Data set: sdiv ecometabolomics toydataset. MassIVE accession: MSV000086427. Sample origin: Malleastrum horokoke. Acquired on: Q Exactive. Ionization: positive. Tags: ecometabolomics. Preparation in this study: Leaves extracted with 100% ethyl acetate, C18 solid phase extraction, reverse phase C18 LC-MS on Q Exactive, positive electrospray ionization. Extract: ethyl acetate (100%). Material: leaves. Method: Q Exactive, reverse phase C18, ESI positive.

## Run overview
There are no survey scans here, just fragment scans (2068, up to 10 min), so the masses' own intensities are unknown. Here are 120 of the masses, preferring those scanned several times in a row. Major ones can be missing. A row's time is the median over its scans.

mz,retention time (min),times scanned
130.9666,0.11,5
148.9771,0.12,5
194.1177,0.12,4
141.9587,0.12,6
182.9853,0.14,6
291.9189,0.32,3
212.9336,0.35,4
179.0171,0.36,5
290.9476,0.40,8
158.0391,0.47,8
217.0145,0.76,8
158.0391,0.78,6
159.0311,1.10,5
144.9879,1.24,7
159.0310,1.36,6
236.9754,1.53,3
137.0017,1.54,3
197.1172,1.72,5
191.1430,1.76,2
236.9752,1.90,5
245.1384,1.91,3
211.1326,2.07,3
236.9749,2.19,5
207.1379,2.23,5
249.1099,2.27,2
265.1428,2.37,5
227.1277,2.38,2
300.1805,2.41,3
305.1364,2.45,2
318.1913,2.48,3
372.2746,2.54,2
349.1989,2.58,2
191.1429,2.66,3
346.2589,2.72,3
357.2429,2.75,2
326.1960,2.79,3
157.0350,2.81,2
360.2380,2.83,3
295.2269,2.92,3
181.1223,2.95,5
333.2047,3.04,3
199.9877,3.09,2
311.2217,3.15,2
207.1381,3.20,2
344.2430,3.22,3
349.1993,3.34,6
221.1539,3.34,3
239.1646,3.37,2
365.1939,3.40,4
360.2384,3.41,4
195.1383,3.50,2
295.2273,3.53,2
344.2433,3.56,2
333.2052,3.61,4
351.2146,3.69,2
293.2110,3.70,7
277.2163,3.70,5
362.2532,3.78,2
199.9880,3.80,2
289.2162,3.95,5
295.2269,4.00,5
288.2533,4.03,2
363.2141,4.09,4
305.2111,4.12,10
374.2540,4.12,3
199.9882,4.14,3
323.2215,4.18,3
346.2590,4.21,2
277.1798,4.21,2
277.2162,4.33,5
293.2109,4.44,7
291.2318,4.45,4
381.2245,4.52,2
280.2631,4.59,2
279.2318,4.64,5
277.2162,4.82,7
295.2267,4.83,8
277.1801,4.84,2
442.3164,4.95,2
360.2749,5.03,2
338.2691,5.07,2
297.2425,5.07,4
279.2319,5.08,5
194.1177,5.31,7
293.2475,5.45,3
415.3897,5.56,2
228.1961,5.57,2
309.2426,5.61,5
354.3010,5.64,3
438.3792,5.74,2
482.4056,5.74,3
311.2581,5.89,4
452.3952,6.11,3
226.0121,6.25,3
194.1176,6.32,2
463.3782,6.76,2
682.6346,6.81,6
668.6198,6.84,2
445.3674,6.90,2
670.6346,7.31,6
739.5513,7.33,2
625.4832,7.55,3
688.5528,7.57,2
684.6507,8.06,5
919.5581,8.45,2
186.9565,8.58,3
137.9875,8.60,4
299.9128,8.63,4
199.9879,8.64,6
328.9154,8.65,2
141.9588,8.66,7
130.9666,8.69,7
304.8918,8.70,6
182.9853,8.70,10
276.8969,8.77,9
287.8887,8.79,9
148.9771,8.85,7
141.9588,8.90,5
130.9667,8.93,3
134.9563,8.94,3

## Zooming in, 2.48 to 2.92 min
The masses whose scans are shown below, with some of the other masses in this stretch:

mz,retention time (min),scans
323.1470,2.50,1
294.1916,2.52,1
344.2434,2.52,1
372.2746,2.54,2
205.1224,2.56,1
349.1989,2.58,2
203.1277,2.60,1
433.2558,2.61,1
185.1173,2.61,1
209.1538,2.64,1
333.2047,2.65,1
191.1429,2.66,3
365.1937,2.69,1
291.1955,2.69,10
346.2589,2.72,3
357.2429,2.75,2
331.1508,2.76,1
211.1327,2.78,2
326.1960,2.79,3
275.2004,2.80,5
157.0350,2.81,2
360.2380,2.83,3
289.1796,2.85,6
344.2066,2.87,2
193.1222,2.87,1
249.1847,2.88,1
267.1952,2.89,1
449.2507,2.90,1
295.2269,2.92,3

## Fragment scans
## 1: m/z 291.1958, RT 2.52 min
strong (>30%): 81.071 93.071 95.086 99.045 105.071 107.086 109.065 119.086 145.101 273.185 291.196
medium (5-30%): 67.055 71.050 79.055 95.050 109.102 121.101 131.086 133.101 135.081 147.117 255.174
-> Level 3: related to the [M+H]+ ion of nandrolone, CC12CCC3C4=C(CCC3C1CCC2O)CC(=O)CC4, with +O (+15.9949 Da). Ion C18H27O3+, neutral C18H26O3. Likely change: an extra oxygen (hydroxylated or oxidized form). Treat the relationship as a lead only.
Peak assignments:
  m/z 291.196 C18H27O3+ (precursor)
  m/z 273.185 C18H25O2+ (H2O lost)
  m/z 255.174 C18H23O+ (2 H2O lost)
  m/z 147.117 C11H15+
  m/z 145.101 C11H13+
  m/z 135.081 C9H11O+
  m/z 133.101 C10H13+
  m/z 131.086 C10H11+
  m/z 121.101 C9H13+
  m/z 119.086 C9H11+
  m/z 109.102 C8H13+
  m/z 109.065 C7H9O+
  m/z 107.086 C8H11+
  m/z 105.071 C8H9+
  m/z 99.045 C5H7O2+
  m/z 95.086 C7H11+
  m/z 95.050 C6H7O+
  m/z 93.071 C7H9+
  m/z 81.071 C6H9+
  m/z 79.055 C6H7+
  m/z 67.055 C5H7+

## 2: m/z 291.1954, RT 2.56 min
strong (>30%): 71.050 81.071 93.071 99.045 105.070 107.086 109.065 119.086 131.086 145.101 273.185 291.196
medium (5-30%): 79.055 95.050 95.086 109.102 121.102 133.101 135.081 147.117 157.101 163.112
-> Composition C18H27O3+; not identified further. (p = 1.00).
Peak assignments:
  m/z 291.196 C18H27O3+ (precursor)
  m/z 273.185 C18H25O2+ (H2O lost)
  m/z 163.112 C11H15O+
  m/z 157.101 C12H13+
  m/z 147.117 C11H15+
  m/z 145.101 C11H13+
  m/z 135.081 C9H11O+
  m/z 133.101 C10H13+
  m/z 131.086 C10H11+
  m/z 121.102 C9H13+
  m/z 119.086 C9H11+
  m/z 109.102 C8H13+
  m/z 109.065 C7H9O+
  m/z 107.086 C8H11+
  m/z 105.070 C8H9+
  m/z 99.045 C5H7O2+
  m/z 95.086 C7H11+
  m/z 95.050 C6H7O+
  m/z 93.071 C7H9+
  m/z 81.071 C6H9+
  m/z 79.055 C6H7+
  m/z 71.050 C4H7O+

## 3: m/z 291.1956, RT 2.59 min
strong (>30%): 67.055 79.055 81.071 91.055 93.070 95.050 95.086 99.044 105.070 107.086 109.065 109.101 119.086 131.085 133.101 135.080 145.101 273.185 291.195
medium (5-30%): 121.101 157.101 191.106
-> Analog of Trestolone (CC1C=C2CC(=O)CCC2C2CCC3(C)C(O)CCC3C12); mass difference +1.9793, +O -CH2. Formula C18H26O3, [M+H]+. The scaffold is a hypothesis.
Peak assignments:
  m/z 291.195 C18H27O3+ (precursor)
  m/z 273.185 C18H25O2+ (H2O lost)
  m/z 157.101 C12H13+
  m/z 145.101 C11H13+
  m/z 135.080 C9H11O+
  m/z 133.101 C10H13+
  m/z 131.085 C10H11+
  m/z 121.101 C9H13+
  m/z 119.086 C9H11+
  m/z 109.101 C8H13+
  m/z 109.065 C7H9O+
  m/z 107.086 C8H11+
  m/z 105.070 C8H9+
  m/z 95.086 C7H11+
  m/z 95.050 C6H7O+
  m/z 93.070 C7H9+
  m/z 91.055 C7H7+
  m/z 81.071 C6H9+
  m/z 79.055 C6H7+
  m/z 67.055 C5H7+

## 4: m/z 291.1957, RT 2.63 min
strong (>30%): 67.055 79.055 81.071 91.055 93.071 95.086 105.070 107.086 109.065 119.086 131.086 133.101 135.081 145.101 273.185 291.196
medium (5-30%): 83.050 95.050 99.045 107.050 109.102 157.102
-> Composition C18H27O3+; not identified further. (p = 1.00).
Peak assignments:
  m/z 291.196 C18H27O3+ (precursor)
  m/z 273.185 C18H25O2+ (H2O lost)
  m/z 157.102 C12H13+
  m/z 145.101 C11H13+
  m/z 135.081 C9H11O+
  m/z 133.101 C10H13+
  m/z 131.086 C10H11+
  m/z 119.086 C9H11+
  m/z 109.102 C8H13+
  m/z 109.065 C7H9O+
  m/z 107.086 C8H11+
  m/z 107.050 C7H7O+
  m/z 105.070 C8H9+
  m/z 99.045 C5H7O2+
  m/z 95.086 C7H11+
  m/z 95.050 C6H7O+
  m/z 93.071 C7H9+
  m/z 91.055 C7H7+
  m/z 83.050 C5H7O+
  m/z 81.071 C6H9+
  m/z 79.055 C6H7+
  m/z 67.055 C5H7+

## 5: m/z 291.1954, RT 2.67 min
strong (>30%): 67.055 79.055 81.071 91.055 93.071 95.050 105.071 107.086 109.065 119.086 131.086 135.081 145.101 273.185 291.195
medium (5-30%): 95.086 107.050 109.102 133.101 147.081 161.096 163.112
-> Composition C18H27O3+; not identified further. (p = 1.00).
Peak assignments:
  m/z 291.195 C18H27O3+ (precursor)
  m/z 273.185 C18H25O2+ (H2O lost)
  m/z 163.112 C11H15O+
  m/z 161.096 C11H13O+
  m/z 147.081 C10H11O+
  m/z 145.101 C11H13+
  m/z 135.081 C9H11O+
  m/z 133.101 C10H13+
  m/z 131.086 C10H11+
  m/z 119.086 C9H11+
  m/z 109.102 C8H13+
  m/z 109.065 C7H9O+
  m/z 107.086 C8H11+
  m/z 107.050 C7H7O+
  m/z 105.071 C8H9+
  m/z 95.086 C7H11+
  m/z 95.050 C6H7O+
  m/z 93.071 C7H9+
  m/z 91.055 C7H7+
  m/z 81.071 C6H9+
  m/z 79.055 C6H7+
  m/z 67.055 C5H7+

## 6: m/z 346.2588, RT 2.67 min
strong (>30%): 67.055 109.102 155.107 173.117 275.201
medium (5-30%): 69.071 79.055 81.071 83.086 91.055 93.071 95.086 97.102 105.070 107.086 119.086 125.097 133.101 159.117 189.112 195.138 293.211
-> Ion C18H36NO5+, likely [M+NH4]+ of C18H32O5; structure open. (p = 0.98). Class: Fatty Acyls.
Peak assignments:
  m/z 293.211 C18H29O3+ (2 H2O + NH3 lost)
  m/z 275.201 C18H27O2+
  m/z 189.112 C9H17O4+
  m/z 173.117 C9H17O3+
  m/z 159.117 C12H15+
  m/z 155.107 C9H15O2+
  m/z 133.101 C10H13+
  m/z 125.097 C8H13O+
  m/z 119.086 C9H11+
  m/z 109.102 C8H13+
  m/z 107.086 C8H11+
  m/z 105.070 C8H9+
  m/z 97.102 C7H13+
  m/z 95.086 C7H11+
  m/z 93.071 C7H9+
  m/z 91.055 C7H7+
  m/z 83.086 C6H11+
  m/z 81.071 C6H9+
  m/z 79.055 C6H7+
  m/z 69.071 C5H9+
  m/z 67.055 C5H7+

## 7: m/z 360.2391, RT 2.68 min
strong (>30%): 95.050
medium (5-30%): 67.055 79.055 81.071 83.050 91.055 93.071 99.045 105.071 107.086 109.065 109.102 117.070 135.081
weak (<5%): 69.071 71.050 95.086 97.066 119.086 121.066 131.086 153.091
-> Ion C18H34NO6+, likely [M+NH4]+ of C18H30O6; structure open. (p = 0.98).
Peak assignments:
  m/z 135.081 C9H11O+
  m/z 117.070 C9H9+
  m/z 109.102 C8H13+
  m/z 109.065 C7H9O+
  m/z 107.086 C8H11+
  m/z 105.071 C8H9+
  m/z 99.045 C5H7O2+
  m/z 95.086 C7H11+
  m/z 95.050 C6H7O+
  m/z 93.071 C7H9+
  m/z 91.055 C7H7+
  m/z 83.050 C5H7O+
  m/z 81.071 C6H9+
  m/z 79.055 C6H7+
  m/z 71.050 C4H7O+
  m/z 67.055 C5H7+

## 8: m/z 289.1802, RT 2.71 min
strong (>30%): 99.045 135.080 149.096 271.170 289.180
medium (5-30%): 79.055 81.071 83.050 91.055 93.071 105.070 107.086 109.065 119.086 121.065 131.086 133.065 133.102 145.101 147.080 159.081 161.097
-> Composition C18H25O3+; not identified further. (p = 0.99).
Peak assignments:
  m/z 289.180 C18H25O3+ (precursor)
  m/z 271.170 C18H23O2+ (H2O lost)
  m/z 161.097 C11H13O+
  m/z 159.081 C11H11O+
  m/z 149.096 C10H13O+
  m/z 147.080 C10H11O+
  m/z 145.101 C11H13+
  m/z 135.080 C9H11O+
  m/z 133.102 C10H13+
  m/z 133.065 C9H9O+
  m/z 131.086 C10H11+
  m/z 121.065 C8H9O+
  m/z 119.086 C9H11+
  m/z 109.065 C7H9O+
  m/z 107.086 C8H11+
  m/z 105.070 C8H9+
  m/z 99.045 C5H7O2+
  m/z 93.071 C7H9+
  m/z 91.055 C7H7+
  m/z 83.050 C5H7O+
  m/z 81.071 C6H9+
  m/z 79.055 C6H7+

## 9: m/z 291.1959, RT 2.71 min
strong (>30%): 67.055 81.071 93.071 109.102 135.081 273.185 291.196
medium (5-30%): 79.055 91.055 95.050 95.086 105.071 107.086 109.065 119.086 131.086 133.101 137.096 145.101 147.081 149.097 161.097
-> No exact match. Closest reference: FA 18:2;O3 ([M+H-2H2O]+ 293.2111), shifted by -2.0157 (-H2). That gives C18H27O3+. Treat the relationship as a lead only.
Peak assignments:
  m/z 291.196 C18H27O3+ (precursor)
  m/z 273.185 C18H25O2+ (H2O lost)
  m/z 161.097 C11H13O+
  m/z 149.097 C10H13O+
  m/z 147.081 C10H11O+
  m/z 145.101 C11H13+
  m/z 137.096 C9H13O+
  m/z 135.081 C9H11O+
  m/z 133.101 C10H13+
  m/z 131.086 C10H11+
  m/z 119.086 C9H11+
  m/z 109.102 C8H13+
  m/z 109.065 C7H9O+
  m/z 107.086 C8H11+
  m/z 105.071 C8H9+
  m/z 95.086 C7H11+
  m/z 95.050 C6H7O+
  m/z 93.071 C7H9+
  m/z 91.055 C7H7+
  m/z 81.071 C6H9+
  m/z 79.055 C6H7+
  m/z 67.055 C5H7+

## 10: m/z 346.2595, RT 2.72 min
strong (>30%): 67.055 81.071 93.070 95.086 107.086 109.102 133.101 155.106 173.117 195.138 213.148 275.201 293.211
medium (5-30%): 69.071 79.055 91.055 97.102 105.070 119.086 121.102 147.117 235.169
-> Ion C18H36NO5+, likely [M+NH4]+ of C18H32O5; structure open. (p = 0.98). Class: Fatty Acyls.
Peak assignments:
  m/z 293.211 C18H29O3+ (2 H2O + NH3 lost)
  m/z 275.201 C18H27O2+
  m/z 235.169 C15H23O2+
  m/z 213.148 C12H21O3+
  m/z 173.117 C9H17O3+
  m/z 155.106 C9H15O2+
  m/z 147.117 C11H15+
  m/z 133.101 C10H13+
  m/z 121.102 C9H13+
  m/z 119.086 C9H11+
  m/z 109.102 C8H13+
  m/z 107.086 C8H11+
  m/z 105.070 C8H9+
  m/z 97.102 C7H13+
  m/z 95.086 C7H11+
  m/z 93.070 C7H9+
  m/z 91.055 C7H7+
  m/z 81.071 C6H9+
  m/z 79.055 C6H7+
  m/z 69.071 C5H9+
  m/z 67.055 C5H7+

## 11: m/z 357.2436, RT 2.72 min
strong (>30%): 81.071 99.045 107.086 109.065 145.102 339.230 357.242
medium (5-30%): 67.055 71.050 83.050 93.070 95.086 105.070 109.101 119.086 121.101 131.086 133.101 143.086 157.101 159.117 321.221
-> Ion formula probably C23H33O3+. Possibly formed in the source. (p = 0.84).
Peak assignments:
  m/z 357.242 C23H33O3+ (precursor)
  m/z 321.221 C23H29O+ (2 H2O lost)
  m/z 159.117 C12H15+
  m/z 157.101 C12H13+
  m/z 145.102 C11H13+
  m/z 143.086 C11H11+
  m/z 133.101 C10H13+
  m/z 131.086 C10H11+
  m/z 121.101 C9H13+
  m/z 119.086 C9H11+
  m/z 109.101 C8H13+
  m/z 109.065 C7H9O+
  m/z 107.086 C8H11+
  m/z 105.070 C8H9+
  m/z 99.045 C5H7O2+
  m/z 95.086 C7H11+
  m/z 93.070 C7H9+
  m/z 83.050 C5H7O+
  m/z 81.071 C6H9+
  m/z 71.050 C4H7O+
  m/z 67.055 C5H7+

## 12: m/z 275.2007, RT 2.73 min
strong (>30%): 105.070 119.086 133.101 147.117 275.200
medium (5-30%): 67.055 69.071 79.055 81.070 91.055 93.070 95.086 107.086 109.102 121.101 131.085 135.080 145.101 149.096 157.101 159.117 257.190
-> Composition C18H27O2+; not identified further. (p = 1.00). Class: Fatty Acyls.
Peak assignments:
  m/z 275.200 C18H27O2+ (precursor)
  m/z 257.190 C18H25O+ (H2O lost)
  m/z 159.117 C12H15+
  m/z 157.101 C12H13+
  m/z 149.096 C10H13O+
  m/z 147.117 C11H15+
  m/z 145.101 C11H13+
  m/z 135.080 C9H11O+
  m/z 133.101 C10H13+
  m/z 131.085 C10H11+
  m/z 121.101 C9H13+
  m/z 119.086 C9H11+
  m/z 109.102 C8H13+
  m/z 107.086 C8H11+
  m/z 105.070 C8H9+
  m/z 95.086 C7H11+
  m/z 93.070 C7H9+
  m/z 91.055 C7H7+
  m/z 81.070 C6H9+
  m/z 79.055 C6H7+
  m/z 69.071 C5H9+
  m/z 67.055 C5H7+

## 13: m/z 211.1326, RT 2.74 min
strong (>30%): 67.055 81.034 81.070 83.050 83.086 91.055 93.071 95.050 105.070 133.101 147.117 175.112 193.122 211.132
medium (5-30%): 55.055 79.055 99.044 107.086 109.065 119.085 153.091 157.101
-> Composition C12H19O3+; not identified further. (p = 1.00).
Chance of each structure for C12H18O3 [M+H]+:
  2-furan-octanoic acid, O=C(O)CCCCCCCc1ccco1, p=0.29
  none of these, p=0.71
Peak assignments:
  m/z 211.132 C12H19O3+ (precursor)
  m/z 193.122 C12H17O2+ (H2O lost)
  m/z 175.112 C12H15O+ (2 H2O lost)
  m/z 157.101 C12H13+ (3 H2O lost)
  m/z 153.091 C9H13O2+ (C3H6O lost)
  m/z 147.117 C11H15+ (CH2O2 + H2O lost)
  m/z 133.101 C10H13+ (C2H6O3 lost)
  m/z 119.085 C9H11+ (C3H8O3 lost)
  m/z 109.065 C7H9O+
  m/z 107.086 C8H11+
  m/z 105.070 C8H9+
  m/z 99.044 C5H7O2+
  m/z 95.050 C6H7O+
  m/z 93.071 C7H9+
  m/z 91.055 C7H7+
  m/z 83.086 C6H11+
  m/z 83.050 C5H7O+
  m/z 81.070 C6H9+
  m/z 81.034 C5H5O+
  m/z 79.055 C6H7+
  m/z 67.055 C5H7+
  m/z 55.055 C4H7+

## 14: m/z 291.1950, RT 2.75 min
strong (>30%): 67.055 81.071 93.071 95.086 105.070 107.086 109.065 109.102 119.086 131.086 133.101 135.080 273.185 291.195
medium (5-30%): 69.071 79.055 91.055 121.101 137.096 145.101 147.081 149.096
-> Composition C18H27O3+; not identified further. (p = 1.00).
Peak assignments:
  m/z 291.195 C18H27O3+ (precursor)
  m/z 273.185 C18H25O2+ (H2O lost)
  m/z 149.096 C10H13O+
  m/z 147.081 C10H11O+
  m/z 145.101 C11H13+
  m/z 137.096 C9H13O+
  m/z 135.080 C9H11O+
  m/z 133.101 C10H13+
  m/z 131.086 C10H11+
  m/z 121.101 C9H13+
  m/z 119.086 C9H11+
  m/z 109.102 C8H13+
  m/z 109.065 C7H9O+
  m/z 107.086 C8H11+
  m/z 105.070 C8H9+
  m/z 95.086 C7H11+
  m/z 93.071 C7H9+
  m/z 91.055 C7H7+
  m/z 81.071 C6H9+
  m/z 79.055 C6H7+
  m/z 69.071 C5H9+
  m/z 67.055 C5H7+

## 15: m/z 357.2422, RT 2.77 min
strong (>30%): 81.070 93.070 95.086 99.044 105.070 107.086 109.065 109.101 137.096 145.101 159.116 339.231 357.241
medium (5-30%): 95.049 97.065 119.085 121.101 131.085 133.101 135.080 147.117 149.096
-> Level 3: related to the [M+H]+ ion of Medrysone, CC(=O)C1CCC2C3CC(C)C4=CC(=O)CCC4(C)C3C(O)CC12C, with +C (+12.0000 Da). Likely C23H32O3, observed as [M+H]+. The link is tentative.
Peak assignments:
  m/z 357.241 C23H33O3+ (precursor)
  m/z 149.096 C10H13O+
  m/z 147.117 C11H15+
  m/z 145.101 C11H13+
  m/z 137.096 C9H13O+
  m/z 135.080 C9H11O+
  m/z 133.101 C10H13+
  m/z 131.085 C10H11+
  m/z 121.101 C9H13+
  m/z 119.085 C9H11+
  m/z 109.101 C8H13+
  m/z 109.065 C7H9O+
  m/z 107.086 C8H11+
  m/z 105.070 C8H9+
  m/z 97.065 C6H9O+
  m/z 95.086 C7H11+
  m/z 95.049 C6H7O+
  m/z 93.070 C7H9+
  m/z 81.070 C6H9+

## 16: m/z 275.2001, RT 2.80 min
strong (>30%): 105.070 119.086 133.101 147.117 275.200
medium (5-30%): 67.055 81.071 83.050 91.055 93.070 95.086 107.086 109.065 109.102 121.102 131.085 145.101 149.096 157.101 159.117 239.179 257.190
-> Composition C18H27O2+; not identified further. (p = 1.00). Class: Fatty Acyls.
Peak assignments:
  m/z 275.200 C18H27O2+ (precursor)
  m/z 257.190 C18H25O+ (H2O lost)
  m/z 159.117 C12H15+
  m/z 157.101 C12H13+
  m/z 149.096 C10H13O+
  m/z 147.117 C11H15+
  m/z 145.101 C11H13+
  m/z 133.101 C10H13+
  m/z 131.085 C10H11+
  m/z 121.102 C9H13+
  m/z 119.086 C9H11+
  m/z 109.102 C8H13+
  m/z 109.065 C7H9O+
  m/z 107.086 C8H11+
  m/z 105.070 C8H9+
  m/z 95.086 C7H11+
  m/z 93.070 C7H9+
  m/z 91.055 C7H7+
  m/z 83.050 C5H7O+
  m/z 81.071 C6H9+
  m/z 67.055 C5H7+

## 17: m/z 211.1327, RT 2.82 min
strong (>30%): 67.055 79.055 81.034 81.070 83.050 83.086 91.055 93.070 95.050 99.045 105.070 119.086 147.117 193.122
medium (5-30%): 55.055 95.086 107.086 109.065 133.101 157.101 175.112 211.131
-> Composition C12H19O3+; not identified further. (p = 1.00).
Chance of each structure for C12H18O3 [M+H]+:
  2-furan-octanoic acid, O=C(O)CCCCCCCc1ccco1, p=0.29
  none of these, p=0.71
Peak assignments:
  m/z 193.122 C12H17O2+ (H2O lost)
  m/z 175.112 C12H15O+ (2 H2O lost)
  m/z 157.101 C12H13+ (3 H2O lost)
  m/z 147.117 C11H15+ (CH2O2 + H2O lost)
  m/z 133.101 C10H13+ (C2H6O3 lost)
  m/z 119.086 C9H11+ (C3H8O3 lost)
  m/z 109.065 C7H9O+
  m/z 107.086 C8H11+
  m/z 105.070 C8H9+
  m/z 99.045 C5H7O2+
  m/z 95.086 C7H11+
  m/z 95.050 C6H7O+
  m/z 93.070 C7H9+
  m/z 91.055 C7H7+
  m/z 83.086 C6H11+
  m/z 83.050 C5H7O+
  m/z 81.070 C6H9+
  m/z 81.034 C5H5O+
  m/z 79.055 C6H7+
  m/z 67.055 C5H7+
  m/z 55.055 C4H7+

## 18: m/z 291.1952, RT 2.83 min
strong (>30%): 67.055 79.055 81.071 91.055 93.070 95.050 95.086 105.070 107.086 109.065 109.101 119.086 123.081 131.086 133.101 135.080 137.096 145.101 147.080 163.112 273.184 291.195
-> Composition C18H27O3+; not identified further. (p = 1.00).
Peak assignments:
  m/z 291.195 C18H27O3+ (precursor)
  m/z 163.112 C11H15O+
  m/z 147.080 C10H11O+
  m/z 145.101 C11H13+
  m/z 135.080 C9H11O+
  m/z 133.101 C10H13+
  m/z 131.086 C10H11+
  m/z 123.081 C8H11O+
  m/z 119.086 C9H11+
  m/z 109.101 C8H13+
  m/z 109.065 C7H9O+
  m/z 107.086 C8H11+
  m/z 105.070 C8H9+
  m/z 95.086 C7H11+
  m/z 95.050 C6H7O+
  m/z 93.070 C7H9+
  m/z 91.055 C7H7+
  m/z 81.071 C6H9+
  m/z 79.055 C6H7+
  m/z 67.055 C5H7+

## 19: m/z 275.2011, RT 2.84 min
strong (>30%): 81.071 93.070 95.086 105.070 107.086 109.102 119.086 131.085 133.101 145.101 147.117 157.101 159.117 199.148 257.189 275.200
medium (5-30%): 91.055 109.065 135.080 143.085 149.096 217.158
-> Composition C18H27O2+; not identified further. (p = 1.00). Class: Fatty Acyls.
Peak assignments:
  m/z 275.200 C18H27O2+ (precursor)
  m/z 199.148 C15H19+ (C3H8O2 lost)
  m/z 159.117 C12H15+
  m/z 157.101 C12H13+
  m/z 149.096 C10H13O+
  m/z 147.117 C11H15+
  m/z 145.101 C11H13+
  m/z 143.085 C11H11+
  m/z 135.080 C9H11O+
  m/z 133.101 C10H13+
  m/z 131.085 C10H11+
  m/z 119.086 C9H11+
  m/z 109.102 C8H13+
  m/z 109.065 C7H9O+
  m/z 107.086 C8H11+
  m/z 105.070 C8H9+
  m/z 95.086 C7H11+
  m/z 93.070 C7H9+
  m/z 91.055 C7H7+
  m/z 81.071 C6H9+

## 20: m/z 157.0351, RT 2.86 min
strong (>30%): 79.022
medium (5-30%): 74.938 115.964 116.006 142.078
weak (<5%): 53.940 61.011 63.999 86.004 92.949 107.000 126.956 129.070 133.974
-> Composition C4H13O2S2+; not identified further. (p = 0.99).
Peak assignments:
  m/z 79.022 C2H7OS+ (C2H6OS lost)

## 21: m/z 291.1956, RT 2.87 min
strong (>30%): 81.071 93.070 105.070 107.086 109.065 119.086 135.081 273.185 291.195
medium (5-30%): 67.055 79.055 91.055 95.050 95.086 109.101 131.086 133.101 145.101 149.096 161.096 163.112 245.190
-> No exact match. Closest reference: FA 18:2;O3 ([M+H-2H2O]+ 293.2111), shifted by -2.0157 (-H2). Ion formula C18H27O3+. The link is tentative.
Peak assignments:
  m/z 291.195 C18H27O3+ (precursor)
  m/z 273.185 C18H25O2+ (H2O lost)
  m/z 245.190 C17H25O+ (CH2O2 lost)
  m/z 163.112 C11H15O+
  m/z 161.096 C11H13O+
  m/z 149.096 C10H13O+
  m/z 145.101 C11H13+
  m/z 135.081 C9H11O+
  m/z 133.101 C10H13+
  m/z 131.086 C10H11+
  m/z 119.086 C9H11+
  m/z 109.101 C8H13+
  m/z 109.065 C7H9O+
  m/z 107.086 C8H11+
  m/z 105.070 C8H9+
  m/z 95.086 C7H11+
  m/z 95.050 C6H7O+
  m/z 93.070 C7H9+
  m/z 91.055 C7H7+
  m/z 81.071 C6H9+
  m/z 79.055 C6H7+
  m/z 67.055 C5H7+

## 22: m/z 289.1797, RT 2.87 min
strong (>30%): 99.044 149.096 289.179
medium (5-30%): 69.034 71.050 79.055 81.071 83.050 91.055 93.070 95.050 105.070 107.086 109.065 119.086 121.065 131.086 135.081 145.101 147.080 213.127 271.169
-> Composition C18H25O3+; not identified further. (p = 0.99).
Peak assignments:
  m/z 289.179 C18H25O3+ (precursor)
  m/z 271.169 C18H23O2+ (H2O lost)
  m/z 213.127 C15H17O+ (C3H8O2 lost)
  m/z 149.096 C10H13O+
  m/z 147.080 C10H11O+
  m/z 145.101 C11H13+
  m/z 135.081 C9H11O+
  m/z 131.086 C10H11+
  m/z 121.065 C8H9O+
  m/z 119.086 C9H11+
  m/z 109.065 C7H9O+
  m/z 107.086 C8H11+
  m/z 105.070 C8H9+
  m/z 99.044 C5H7O2+
  m/z 95.050 C6H7O+
  m/z 93.070 C7H9+
  m/z 91.055 C7H7+
  m/z 83.050 C5H7O+
  m/z 81.071 C6H9+
  m/z 79.055 C6H7+
  m/z 71.050 C4H7O+
  m/z 69.034 C4H5O+

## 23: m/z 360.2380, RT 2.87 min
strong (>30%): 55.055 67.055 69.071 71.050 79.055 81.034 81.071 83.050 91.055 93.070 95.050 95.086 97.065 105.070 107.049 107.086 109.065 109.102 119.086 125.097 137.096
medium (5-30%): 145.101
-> Ion C18H34NO6+, likely [M+NH4]+ of C18H30O6; structure open. (p = 0.98).
Peak assignments:
  m/z 145.101 C11H13+
  m/z 137.096 C9H13O+
  m/z 125.097 C8H13O+
  m/z 119.086 C9H11+
  m/z 109.102 C8H13+
  m/z 109.065 C7H9O+
  m/z 107.086 C8H11+
  m/z 107.049 C7H7O+
  m/z 105.070 C8H9+
  m/z 97.065 C6H9O+
  m/z 95.086 C7H11+
  m/z 95.050 C6H7O+
  m/z 93.070 C7H9+
  m/z 91.055 C7H7+
  m/z 83.050 C5H7O+
  m/z 81.071 C6H9+
  m/z 81.034 C5H5O+
  m/z 79.055 C6H7+
  m/z 71.050 C4H7O+
  m/z 69.071 C5H9+
  m/z 67.055 C5H7+
  m/z 55.055 C4H7+

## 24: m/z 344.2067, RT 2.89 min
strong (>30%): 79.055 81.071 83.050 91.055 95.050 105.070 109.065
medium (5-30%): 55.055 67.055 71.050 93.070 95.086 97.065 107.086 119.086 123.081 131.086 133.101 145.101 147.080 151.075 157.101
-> Ion C17H30NO6+, likely [M+NH4]+ of C17H26O6; structure open. (p = 0.92).
Peak assignments:
  m/z 157.101 C12H13+
  m/z 151.075 C9H11O2+
  m/z 147.080 C10H11O+
  m/z 145.101 C11H13+
  m/z 133.101 C10H13+
  m/z 131.086 C10H11+
  m/z 123.081 C8H11O+
  m/z 119.086 C9H11+
  m/z 109.065 C7H9O+
  m/z 107.086 C8H11+
  m/z 105.070 C8H9+
  m/z 97.065 C6H9O+
  m/z 95.086 C7H11+
  m/z 95.050 C6H7O+
  m/z 93.070 C7H9+
  m/z 91.055 C7H7+
  m/z 83.050 C5H7O+
  m/z 81.071 C6H9+
  m/z 79.055 C6H7+
  m/z 71.050 C4H7O+
  m/z 67.055 C5H7+
  m/z 55.055 C4H7+

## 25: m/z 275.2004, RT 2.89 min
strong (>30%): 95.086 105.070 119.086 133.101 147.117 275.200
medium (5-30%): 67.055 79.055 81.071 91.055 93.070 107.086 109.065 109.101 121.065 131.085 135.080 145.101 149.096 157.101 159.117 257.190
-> Composition C18H27O2+; not identified further. (p = 1.00). Class: Fatty Acyls.
Peak assignments:
  m/z 275.200 C18H27O2+ (precursor)
  m/z 257.190 C18H25O+ (H2O lost)
  m/z 159.117 C12H15+
  m/z 157.101 C12H13+
  m/z 149.096 C10H13O+
  m/z 147.117 C11H15+
  m/z 145.101 C11H13+
  m/z 135.080 C9H11O+
  m/z 133.101 C10H13+
  m/z 131.085 C10H11+
  m/z 121.065 C8H9O+
  m/z 119.086 C9H11+
  m/z 109.101 C8H13+
  m/z 109.065 C7H9O+
  m/z 107.086 C8H11+
  m/z 105.070 C8H9+
  m/z 95.086 C7H11+
  m/z 93.070 C7H9+
  m/z 91.055 C7H7+
  m/z 81.071 C6H9+
  m/z 79.055 C6H7+
  m/z 67.055 C5H7+

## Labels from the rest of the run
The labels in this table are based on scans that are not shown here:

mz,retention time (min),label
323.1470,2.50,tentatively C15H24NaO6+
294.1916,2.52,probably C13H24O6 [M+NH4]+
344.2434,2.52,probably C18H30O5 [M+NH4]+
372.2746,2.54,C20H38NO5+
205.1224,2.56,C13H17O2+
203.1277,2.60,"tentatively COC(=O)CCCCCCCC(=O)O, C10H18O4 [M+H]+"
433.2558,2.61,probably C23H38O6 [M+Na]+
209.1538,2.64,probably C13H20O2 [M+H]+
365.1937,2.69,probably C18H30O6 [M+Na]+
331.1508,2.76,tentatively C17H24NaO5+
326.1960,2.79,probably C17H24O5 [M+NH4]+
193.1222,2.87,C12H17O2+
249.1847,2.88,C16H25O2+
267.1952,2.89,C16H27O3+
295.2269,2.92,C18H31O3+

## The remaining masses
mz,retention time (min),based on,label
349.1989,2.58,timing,probably [M+Na]+ of the molecule that gives 344.2434 (C18H30O5)
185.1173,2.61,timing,probably [M+H-H2O]+ of the molecule that gives 203.1277 (tentatively COC(=O)CCCCCCCC(=O)O)
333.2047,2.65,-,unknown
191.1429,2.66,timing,probably [M+H-H2O]+ of the molecule that gives 209.1538 (C13H20O2)
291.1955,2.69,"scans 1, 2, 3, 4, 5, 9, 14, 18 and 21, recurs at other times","probably C18H26O3 [M+H]+ (perhaps background, or a peak's tail)"
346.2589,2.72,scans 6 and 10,probably C18H32O5 [M+NH4]+
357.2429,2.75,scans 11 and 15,probably C23H32O3 [M+H]+
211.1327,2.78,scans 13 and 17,C12H19O3+
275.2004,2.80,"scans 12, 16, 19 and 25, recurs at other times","C18H27O2+ (perhaps background, or a peak's tail)"
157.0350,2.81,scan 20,C4H13O2S2+
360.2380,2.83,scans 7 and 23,probably C18H30O6 [M+NH4]+
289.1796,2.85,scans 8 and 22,C18H25O3+
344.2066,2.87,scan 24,probably C17H26O6 [M+NH4]+
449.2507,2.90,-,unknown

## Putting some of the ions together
- At 2.52 min, 2 masses probably come from one molecule, C18H30O5: 344.2434 [M+NH4]+ and 349.1989 [M+Na]+.
- At 2.60 min, 2 masses probably come from one molecule, tentatively COC(=O)CCCCCCCC(=O)O (C10H18O4): 203.1277 [M+H]+ and 185.1173 [M+H-H2O]+.
- At 2.64 min, 2 masses probably come from one molecule, C13H20O2: 209.1538 [M+H]+ and 191.1429 [M+H-H2O]+.